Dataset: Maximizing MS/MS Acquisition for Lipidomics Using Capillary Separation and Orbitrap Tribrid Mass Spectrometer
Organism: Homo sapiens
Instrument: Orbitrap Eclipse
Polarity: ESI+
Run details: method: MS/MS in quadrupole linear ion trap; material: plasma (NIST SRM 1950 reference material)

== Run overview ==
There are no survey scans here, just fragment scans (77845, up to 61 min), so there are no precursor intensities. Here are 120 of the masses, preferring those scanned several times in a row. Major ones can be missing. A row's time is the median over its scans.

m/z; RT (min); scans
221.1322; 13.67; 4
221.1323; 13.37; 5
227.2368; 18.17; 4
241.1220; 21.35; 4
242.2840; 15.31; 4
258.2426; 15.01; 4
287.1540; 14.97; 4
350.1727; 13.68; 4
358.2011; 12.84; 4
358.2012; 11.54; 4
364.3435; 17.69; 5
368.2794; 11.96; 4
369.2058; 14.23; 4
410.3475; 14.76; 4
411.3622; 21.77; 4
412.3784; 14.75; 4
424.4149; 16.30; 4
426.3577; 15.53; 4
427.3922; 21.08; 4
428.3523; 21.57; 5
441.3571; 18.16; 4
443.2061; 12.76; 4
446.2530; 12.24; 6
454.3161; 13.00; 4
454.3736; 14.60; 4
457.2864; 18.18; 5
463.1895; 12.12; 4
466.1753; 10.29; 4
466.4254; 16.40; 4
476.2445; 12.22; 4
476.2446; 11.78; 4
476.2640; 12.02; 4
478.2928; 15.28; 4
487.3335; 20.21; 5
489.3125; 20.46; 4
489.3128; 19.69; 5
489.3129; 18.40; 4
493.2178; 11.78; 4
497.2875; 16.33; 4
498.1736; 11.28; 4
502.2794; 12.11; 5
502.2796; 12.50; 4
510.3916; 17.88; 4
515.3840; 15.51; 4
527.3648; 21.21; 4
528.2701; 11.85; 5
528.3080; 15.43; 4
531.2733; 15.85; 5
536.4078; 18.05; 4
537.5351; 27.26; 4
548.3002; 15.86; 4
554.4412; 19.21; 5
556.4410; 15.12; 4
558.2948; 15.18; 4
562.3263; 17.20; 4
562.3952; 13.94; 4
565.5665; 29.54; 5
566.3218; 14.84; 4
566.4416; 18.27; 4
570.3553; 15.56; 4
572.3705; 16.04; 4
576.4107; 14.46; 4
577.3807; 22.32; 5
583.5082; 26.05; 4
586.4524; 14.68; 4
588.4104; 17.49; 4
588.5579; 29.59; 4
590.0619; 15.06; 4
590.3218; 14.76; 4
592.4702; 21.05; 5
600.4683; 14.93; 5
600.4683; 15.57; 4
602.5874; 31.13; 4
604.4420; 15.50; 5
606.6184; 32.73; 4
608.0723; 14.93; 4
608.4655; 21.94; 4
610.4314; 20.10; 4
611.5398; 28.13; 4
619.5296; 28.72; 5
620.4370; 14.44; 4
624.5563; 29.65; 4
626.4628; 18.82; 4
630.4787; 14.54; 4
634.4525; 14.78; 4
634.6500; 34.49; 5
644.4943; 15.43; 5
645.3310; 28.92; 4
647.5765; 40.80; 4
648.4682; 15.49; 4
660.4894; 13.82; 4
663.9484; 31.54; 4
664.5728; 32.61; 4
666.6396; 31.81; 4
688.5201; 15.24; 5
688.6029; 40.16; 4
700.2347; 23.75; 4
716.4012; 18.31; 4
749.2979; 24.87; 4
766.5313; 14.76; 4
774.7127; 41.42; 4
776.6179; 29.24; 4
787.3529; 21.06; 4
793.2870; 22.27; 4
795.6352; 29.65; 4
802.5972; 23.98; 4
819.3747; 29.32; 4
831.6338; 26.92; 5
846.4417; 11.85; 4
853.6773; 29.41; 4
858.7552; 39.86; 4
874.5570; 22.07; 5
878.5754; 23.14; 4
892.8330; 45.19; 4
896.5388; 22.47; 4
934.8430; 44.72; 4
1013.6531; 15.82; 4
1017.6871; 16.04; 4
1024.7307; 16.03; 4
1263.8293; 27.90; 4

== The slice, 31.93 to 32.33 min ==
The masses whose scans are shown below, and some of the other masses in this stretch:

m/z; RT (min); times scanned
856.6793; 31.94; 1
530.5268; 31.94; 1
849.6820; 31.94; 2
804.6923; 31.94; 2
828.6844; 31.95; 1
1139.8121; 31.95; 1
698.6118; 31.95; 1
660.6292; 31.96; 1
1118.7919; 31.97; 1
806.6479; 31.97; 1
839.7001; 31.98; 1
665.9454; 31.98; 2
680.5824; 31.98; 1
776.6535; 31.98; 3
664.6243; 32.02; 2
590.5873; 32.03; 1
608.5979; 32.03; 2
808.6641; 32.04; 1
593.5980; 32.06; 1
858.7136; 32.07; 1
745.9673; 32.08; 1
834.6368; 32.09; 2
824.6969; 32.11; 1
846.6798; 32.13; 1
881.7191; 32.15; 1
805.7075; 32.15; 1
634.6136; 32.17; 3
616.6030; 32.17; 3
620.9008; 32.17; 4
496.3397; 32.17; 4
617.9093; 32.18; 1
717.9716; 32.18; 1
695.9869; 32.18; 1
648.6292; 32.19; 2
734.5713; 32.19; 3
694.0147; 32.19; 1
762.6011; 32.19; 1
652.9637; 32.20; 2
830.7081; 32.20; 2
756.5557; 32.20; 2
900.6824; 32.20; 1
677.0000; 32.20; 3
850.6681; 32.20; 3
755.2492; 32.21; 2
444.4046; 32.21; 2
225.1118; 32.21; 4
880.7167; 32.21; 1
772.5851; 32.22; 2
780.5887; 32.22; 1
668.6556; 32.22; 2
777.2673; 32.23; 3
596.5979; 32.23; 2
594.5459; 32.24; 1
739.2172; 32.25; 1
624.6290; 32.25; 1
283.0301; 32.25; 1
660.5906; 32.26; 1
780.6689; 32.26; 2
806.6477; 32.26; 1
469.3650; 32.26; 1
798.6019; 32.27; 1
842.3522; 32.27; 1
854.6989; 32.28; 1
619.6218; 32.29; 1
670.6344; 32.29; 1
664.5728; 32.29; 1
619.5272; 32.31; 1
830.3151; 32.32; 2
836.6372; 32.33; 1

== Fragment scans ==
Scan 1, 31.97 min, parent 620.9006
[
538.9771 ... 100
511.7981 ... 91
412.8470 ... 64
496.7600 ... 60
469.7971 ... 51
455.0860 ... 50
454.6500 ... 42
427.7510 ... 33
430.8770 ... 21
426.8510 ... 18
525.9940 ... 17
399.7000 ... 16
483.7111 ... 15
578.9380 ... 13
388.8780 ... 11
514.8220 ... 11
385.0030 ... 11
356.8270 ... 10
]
Likely inorganic or metal-containing ion.

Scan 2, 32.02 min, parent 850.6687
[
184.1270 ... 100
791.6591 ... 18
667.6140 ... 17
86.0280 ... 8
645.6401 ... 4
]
Ion formula probably C50H93NO7P+. Some main peaks are unassigned, so the spectrum may be mixed.

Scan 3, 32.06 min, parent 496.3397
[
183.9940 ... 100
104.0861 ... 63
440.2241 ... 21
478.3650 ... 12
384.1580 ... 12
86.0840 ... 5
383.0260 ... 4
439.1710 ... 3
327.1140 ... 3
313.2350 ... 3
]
Composition C24H51NO7P+; not identified further.

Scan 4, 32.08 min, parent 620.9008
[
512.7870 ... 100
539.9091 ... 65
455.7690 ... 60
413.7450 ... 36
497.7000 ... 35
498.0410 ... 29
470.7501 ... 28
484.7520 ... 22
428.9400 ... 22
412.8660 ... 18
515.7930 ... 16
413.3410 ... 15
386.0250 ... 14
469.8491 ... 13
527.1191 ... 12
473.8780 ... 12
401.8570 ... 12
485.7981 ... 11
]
Likely inorganic or metal-containing ion.

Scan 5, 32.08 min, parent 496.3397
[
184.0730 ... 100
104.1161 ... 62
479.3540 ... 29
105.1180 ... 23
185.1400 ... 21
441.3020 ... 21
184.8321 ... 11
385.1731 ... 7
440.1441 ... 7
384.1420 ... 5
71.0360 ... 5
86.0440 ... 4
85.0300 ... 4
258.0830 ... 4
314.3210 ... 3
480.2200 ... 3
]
Composition C24H51NO7P+; not identified further.

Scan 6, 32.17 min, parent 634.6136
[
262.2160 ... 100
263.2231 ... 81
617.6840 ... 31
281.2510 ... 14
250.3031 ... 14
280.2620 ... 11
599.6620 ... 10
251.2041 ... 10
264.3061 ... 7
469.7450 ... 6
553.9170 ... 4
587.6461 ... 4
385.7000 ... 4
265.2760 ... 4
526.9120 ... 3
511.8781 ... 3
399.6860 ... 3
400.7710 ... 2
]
Ion formula probably C41H80NO3+.
Assigned peaks: 262.2160: C17H28NO+; 263.2231: C17H29NO+•; 280.2620: C18H34NO+

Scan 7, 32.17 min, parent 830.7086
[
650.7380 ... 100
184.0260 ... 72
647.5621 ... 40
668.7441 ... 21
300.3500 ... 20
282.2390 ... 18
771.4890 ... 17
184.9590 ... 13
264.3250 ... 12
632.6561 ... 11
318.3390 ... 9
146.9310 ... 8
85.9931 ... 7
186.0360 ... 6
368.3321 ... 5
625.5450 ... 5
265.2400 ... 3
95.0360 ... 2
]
Composition C48H96NO9+; not identified further. This scan alone may not settle the call. Some main peaks are unassigned, so the spectrum may be mixed.

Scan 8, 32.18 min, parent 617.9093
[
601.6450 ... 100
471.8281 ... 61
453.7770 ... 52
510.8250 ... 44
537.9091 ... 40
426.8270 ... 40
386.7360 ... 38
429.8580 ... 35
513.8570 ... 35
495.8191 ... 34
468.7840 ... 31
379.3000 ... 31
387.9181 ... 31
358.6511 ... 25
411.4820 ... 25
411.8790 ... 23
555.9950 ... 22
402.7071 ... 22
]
Likely inorganic or metal-containing ion.

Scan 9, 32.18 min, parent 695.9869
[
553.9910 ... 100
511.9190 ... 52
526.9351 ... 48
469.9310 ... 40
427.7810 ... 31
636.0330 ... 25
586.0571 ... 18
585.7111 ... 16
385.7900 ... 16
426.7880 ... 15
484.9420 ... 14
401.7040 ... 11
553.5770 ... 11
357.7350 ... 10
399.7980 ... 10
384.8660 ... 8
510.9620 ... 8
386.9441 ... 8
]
Likely inorganic or metal-containing ion.

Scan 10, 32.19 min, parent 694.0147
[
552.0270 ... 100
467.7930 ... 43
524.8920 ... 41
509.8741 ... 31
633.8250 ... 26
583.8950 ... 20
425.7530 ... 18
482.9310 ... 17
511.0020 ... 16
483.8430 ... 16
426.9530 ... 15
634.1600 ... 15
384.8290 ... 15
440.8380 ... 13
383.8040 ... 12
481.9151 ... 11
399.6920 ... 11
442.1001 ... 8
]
Likely inorganic or metal-containing ion.

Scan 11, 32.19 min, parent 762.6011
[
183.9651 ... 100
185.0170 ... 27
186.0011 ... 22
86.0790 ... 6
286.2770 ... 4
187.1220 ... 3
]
Ion formula probably C42H85NO8P+.

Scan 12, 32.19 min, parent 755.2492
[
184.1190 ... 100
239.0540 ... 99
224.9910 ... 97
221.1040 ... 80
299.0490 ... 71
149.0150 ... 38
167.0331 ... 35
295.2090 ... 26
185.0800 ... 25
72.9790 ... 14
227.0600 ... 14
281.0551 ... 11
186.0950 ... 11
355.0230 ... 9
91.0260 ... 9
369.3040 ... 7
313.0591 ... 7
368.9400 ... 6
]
Likely siloxane background ion. This scan alone may not settle the call.

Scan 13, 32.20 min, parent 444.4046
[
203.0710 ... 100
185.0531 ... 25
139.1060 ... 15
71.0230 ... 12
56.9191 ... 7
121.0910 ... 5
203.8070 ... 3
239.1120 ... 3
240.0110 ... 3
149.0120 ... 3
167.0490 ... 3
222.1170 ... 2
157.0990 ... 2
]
Composition C26H54NO4+; not identified further. This scan alone may not settle the call.

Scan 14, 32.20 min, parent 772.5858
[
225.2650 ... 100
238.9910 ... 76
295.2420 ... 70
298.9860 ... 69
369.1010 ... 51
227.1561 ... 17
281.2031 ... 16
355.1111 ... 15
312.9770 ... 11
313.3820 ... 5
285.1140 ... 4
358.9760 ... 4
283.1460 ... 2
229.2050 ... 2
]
Ion formula probably C43H83NO8P+. This scan alone may not settle the call.

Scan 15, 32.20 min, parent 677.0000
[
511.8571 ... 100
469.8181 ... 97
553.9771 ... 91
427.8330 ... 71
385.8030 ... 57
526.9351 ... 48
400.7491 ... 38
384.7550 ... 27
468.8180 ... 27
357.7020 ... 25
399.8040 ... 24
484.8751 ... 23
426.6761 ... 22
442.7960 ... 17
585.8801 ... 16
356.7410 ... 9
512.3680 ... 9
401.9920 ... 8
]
Likely inorganic or metal-containing ion.

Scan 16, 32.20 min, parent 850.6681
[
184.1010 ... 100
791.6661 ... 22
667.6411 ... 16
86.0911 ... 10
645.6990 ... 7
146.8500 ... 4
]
Ion formula probably C50H93NO7P+. This scan alone may not settle the call.
Assigned peaks: 791.6661: C49H92O5P+ (CHNO2 lost)

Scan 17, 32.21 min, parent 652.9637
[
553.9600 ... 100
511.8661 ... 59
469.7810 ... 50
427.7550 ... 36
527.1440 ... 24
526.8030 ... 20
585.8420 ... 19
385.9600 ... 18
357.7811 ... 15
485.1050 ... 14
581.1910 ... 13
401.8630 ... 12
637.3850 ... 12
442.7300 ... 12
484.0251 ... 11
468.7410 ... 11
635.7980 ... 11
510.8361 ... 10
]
Likely inorganic or metal-containing ion.

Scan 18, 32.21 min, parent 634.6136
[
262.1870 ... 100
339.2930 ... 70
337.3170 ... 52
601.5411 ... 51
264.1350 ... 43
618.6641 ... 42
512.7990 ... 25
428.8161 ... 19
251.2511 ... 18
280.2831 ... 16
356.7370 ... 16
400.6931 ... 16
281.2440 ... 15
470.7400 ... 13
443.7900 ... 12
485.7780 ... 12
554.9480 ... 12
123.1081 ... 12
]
Composition C41H80NO3+; not identified further. This scan alone may not settle the call. Some main peaks are unassigned, so the spectrum may be mixed.

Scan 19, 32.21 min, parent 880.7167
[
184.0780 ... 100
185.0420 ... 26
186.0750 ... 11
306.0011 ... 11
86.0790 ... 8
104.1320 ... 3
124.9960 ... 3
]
Ion formula probably C52H99NO7P+. Some main peaks are unassigned, so the spectrum may be mixed.

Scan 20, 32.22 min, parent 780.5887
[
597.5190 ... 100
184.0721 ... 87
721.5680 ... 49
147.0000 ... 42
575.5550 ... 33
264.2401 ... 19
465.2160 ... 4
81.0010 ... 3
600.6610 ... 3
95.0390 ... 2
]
Level 4: C45H83NO7P+.
Assigned peaks: 184.0721: C5H15NO4P+; 575.5550: C42H71+

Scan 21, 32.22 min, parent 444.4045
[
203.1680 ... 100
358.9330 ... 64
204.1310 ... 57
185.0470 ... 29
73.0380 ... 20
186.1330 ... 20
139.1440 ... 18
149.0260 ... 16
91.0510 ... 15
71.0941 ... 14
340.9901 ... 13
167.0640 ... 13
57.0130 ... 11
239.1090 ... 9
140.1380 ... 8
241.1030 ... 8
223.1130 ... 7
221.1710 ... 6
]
Ion formula probably C26H54NO4+. Some main peaks are unassigned, so the spectrum may be mixed.

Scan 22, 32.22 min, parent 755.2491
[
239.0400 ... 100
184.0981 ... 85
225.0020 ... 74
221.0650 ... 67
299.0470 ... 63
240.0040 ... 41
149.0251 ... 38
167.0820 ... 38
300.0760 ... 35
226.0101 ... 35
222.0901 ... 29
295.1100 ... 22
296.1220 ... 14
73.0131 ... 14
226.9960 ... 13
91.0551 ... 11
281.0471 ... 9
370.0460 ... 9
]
Likely siloxane background ion. This scan alone may not settle the call.

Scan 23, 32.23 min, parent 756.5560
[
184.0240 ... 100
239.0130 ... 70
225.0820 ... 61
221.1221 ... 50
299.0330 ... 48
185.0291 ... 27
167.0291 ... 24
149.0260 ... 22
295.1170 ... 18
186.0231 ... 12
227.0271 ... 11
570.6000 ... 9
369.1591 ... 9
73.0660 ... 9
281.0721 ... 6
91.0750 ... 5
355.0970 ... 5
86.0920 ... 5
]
Ion formula probably C42H79NO8P+. This scan alone may not settle the call.

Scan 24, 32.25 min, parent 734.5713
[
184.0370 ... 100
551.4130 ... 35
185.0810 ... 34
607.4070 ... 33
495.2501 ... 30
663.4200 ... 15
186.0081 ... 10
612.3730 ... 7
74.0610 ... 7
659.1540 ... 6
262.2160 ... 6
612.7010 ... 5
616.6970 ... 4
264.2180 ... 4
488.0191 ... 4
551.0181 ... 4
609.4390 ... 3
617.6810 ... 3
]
Ion formula probably C40H81NO8P+.
Assigned peaks: 184.0370: C4H11NO5P+; 185.0810: C9H13O4+; 186.0081: C7H7O4P+•; 262.2160: C17H28NO+

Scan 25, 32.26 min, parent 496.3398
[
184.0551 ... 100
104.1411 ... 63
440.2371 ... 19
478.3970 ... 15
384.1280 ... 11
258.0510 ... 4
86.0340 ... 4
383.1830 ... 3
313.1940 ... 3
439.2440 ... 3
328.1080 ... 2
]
Ion formula probably C24H51NO7P+. This scan alone may not settle the call. Some main peaks are unassigned, so the spectrum may be mixed.

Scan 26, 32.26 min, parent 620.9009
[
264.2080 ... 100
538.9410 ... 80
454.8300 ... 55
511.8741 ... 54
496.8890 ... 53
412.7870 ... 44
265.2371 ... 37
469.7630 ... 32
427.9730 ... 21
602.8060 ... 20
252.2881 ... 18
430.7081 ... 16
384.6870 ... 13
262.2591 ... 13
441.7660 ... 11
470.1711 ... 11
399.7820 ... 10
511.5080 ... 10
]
Likely inorganic or metal-containing ion.

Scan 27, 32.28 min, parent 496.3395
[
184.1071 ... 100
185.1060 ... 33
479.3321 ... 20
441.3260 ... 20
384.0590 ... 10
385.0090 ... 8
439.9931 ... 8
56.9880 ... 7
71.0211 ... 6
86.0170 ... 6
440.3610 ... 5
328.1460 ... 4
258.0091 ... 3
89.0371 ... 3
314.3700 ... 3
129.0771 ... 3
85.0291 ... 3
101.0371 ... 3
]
Composition C24H51NO7P+; not identified further. This scan alone may not settle the call. Some main peaks are unassigned, so the spectrum may be mixed.

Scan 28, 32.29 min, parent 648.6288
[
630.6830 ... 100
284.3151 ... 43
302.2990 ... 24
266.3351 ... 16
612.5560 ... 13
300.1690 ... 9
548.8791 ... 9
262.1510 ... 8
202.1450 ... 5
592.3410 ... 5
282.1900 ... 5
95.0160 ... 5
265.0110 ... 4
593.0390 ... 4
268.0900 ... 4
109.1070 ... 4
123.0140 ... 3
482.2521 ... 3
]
Ion formula probably C42H82NO3+. This scan alone may not settle the call. Some main peaks are unassigned, so the spectrum may be mixed.

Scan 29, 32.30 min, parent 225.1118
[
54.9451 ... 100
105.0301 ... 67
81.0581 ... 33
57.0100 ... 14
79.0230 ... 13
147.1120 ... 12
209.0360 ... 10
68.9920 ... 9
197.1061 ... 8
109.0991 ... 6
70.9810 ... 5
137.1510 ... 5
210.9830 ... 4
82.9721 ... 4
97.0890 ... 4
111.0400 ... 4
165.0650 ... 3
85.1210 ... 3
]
Composition C12H17O4+; not identified further. This scan alone may not settle the call.

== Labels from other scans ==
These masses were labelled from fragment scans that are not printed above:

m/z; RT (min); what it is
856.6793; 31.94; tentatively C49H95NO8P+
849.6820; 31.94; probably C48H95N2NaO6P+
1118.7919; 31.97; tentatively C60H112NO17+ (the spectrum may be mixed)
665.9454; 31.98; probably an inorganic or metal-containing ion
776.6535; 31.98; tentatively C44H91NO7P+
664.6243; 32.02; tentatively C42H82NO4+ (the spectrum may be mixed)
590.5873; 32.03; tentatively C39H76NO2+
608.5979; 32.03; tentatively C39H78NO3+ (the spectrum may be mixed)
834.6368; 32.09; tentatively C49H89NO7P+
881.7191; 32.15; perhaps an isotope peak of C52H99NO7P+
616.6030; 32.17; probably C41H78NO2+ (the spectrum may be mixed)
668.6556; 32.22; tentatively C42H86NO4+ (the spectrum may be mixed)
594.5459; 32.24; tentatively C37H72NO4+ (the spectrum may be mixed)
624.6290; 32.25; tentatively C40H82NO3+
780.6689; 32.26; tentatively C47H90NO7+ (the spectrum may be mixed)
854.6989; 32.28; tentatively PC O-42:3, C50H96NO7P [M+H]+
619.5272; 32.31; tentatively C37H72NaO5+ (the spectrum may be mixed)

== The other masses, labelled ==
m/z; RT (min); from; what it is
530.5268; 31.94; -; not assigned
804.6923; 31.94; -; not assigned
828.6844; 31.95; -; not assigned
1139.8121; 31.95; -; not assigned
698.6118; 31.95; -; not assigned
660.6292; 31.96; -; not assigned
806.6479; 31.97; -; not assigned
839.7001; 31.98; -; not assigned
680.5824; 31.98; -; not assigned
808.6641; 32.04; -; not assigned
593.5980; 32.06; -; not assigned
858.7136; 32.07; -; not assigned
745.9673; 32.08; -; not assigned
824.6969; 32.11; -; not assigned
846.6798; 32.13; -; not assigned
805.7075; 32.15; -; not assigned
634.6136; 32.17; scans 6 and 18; tentatively C41H80NO3+
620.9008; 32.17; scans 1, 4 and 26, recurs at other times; probably an inorganic or metal-containing ion (perhaps background, or a peak's tail)
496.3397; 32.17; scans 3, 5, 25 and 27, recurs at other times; probably C24H51NO7P+ (perhaps background, or a peak's tail)
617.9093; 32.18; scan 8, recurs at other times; probably an inorganic or metal-containing ion (perhaps background, or a peak's tail)
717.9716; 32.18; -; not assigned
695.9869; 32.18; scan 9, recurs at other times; probably an inorganic or metal-containing ion (perhaps background, or a peak's tail)
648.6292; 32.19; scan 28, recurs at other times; tentatively C42H82NO3+ (the spectrum may be mixed) (perhaps background, or a peak's tail)
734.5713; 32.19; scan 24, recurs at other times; tentatively C40H81NO8P+ (perhaps background, or a peak's tail)
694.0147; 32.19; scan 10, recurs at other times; probably an inorganic or metal-containing ion (perhaps background, or a peak's tail)
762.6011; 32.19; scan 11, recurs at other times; tentatively C42H85NO8P+ (perhaps background, or a peak's tail)
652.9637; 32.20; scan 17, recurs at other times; probably an inorganic or metal-containing ion (perhaps background, or a peak's tail)
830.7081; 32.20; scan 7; probably C48H96NO9+ (the spectrum may be mixed)
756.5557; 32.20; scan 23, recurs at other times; tentatively C42H79NO8P+ (perhaps background, or a peak's tail)
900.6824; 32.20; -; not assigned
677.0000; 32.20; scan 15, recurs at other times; probably an inorganic or metal-containing ion (perhaps background, or a peak's tail)
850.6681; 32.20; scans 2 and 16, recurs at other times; tentatively C50H93NO7P+ (the spectrum may be mixed) (perhaps background, or a peak's tail)
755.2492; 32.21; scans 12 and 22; probably a siloxane background ion
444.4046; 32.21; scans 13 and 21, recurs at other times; probably C26H54NO4+ (perhaps background, or a peak's tail)
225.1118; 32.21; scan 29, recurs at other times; probably C12H17O4+ (perhaps background, or a peak's tail)
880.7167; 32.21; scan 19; tentatively C52H99NO7P+ (the spectrum may be mixed)
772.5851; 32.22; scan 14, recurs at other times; tentatively C43H83NO8P+ (perhaps background, or a peak's tail)
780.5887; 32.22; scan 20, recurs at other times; C45H83NO7P+ (perhaps background, or a peak's tail)
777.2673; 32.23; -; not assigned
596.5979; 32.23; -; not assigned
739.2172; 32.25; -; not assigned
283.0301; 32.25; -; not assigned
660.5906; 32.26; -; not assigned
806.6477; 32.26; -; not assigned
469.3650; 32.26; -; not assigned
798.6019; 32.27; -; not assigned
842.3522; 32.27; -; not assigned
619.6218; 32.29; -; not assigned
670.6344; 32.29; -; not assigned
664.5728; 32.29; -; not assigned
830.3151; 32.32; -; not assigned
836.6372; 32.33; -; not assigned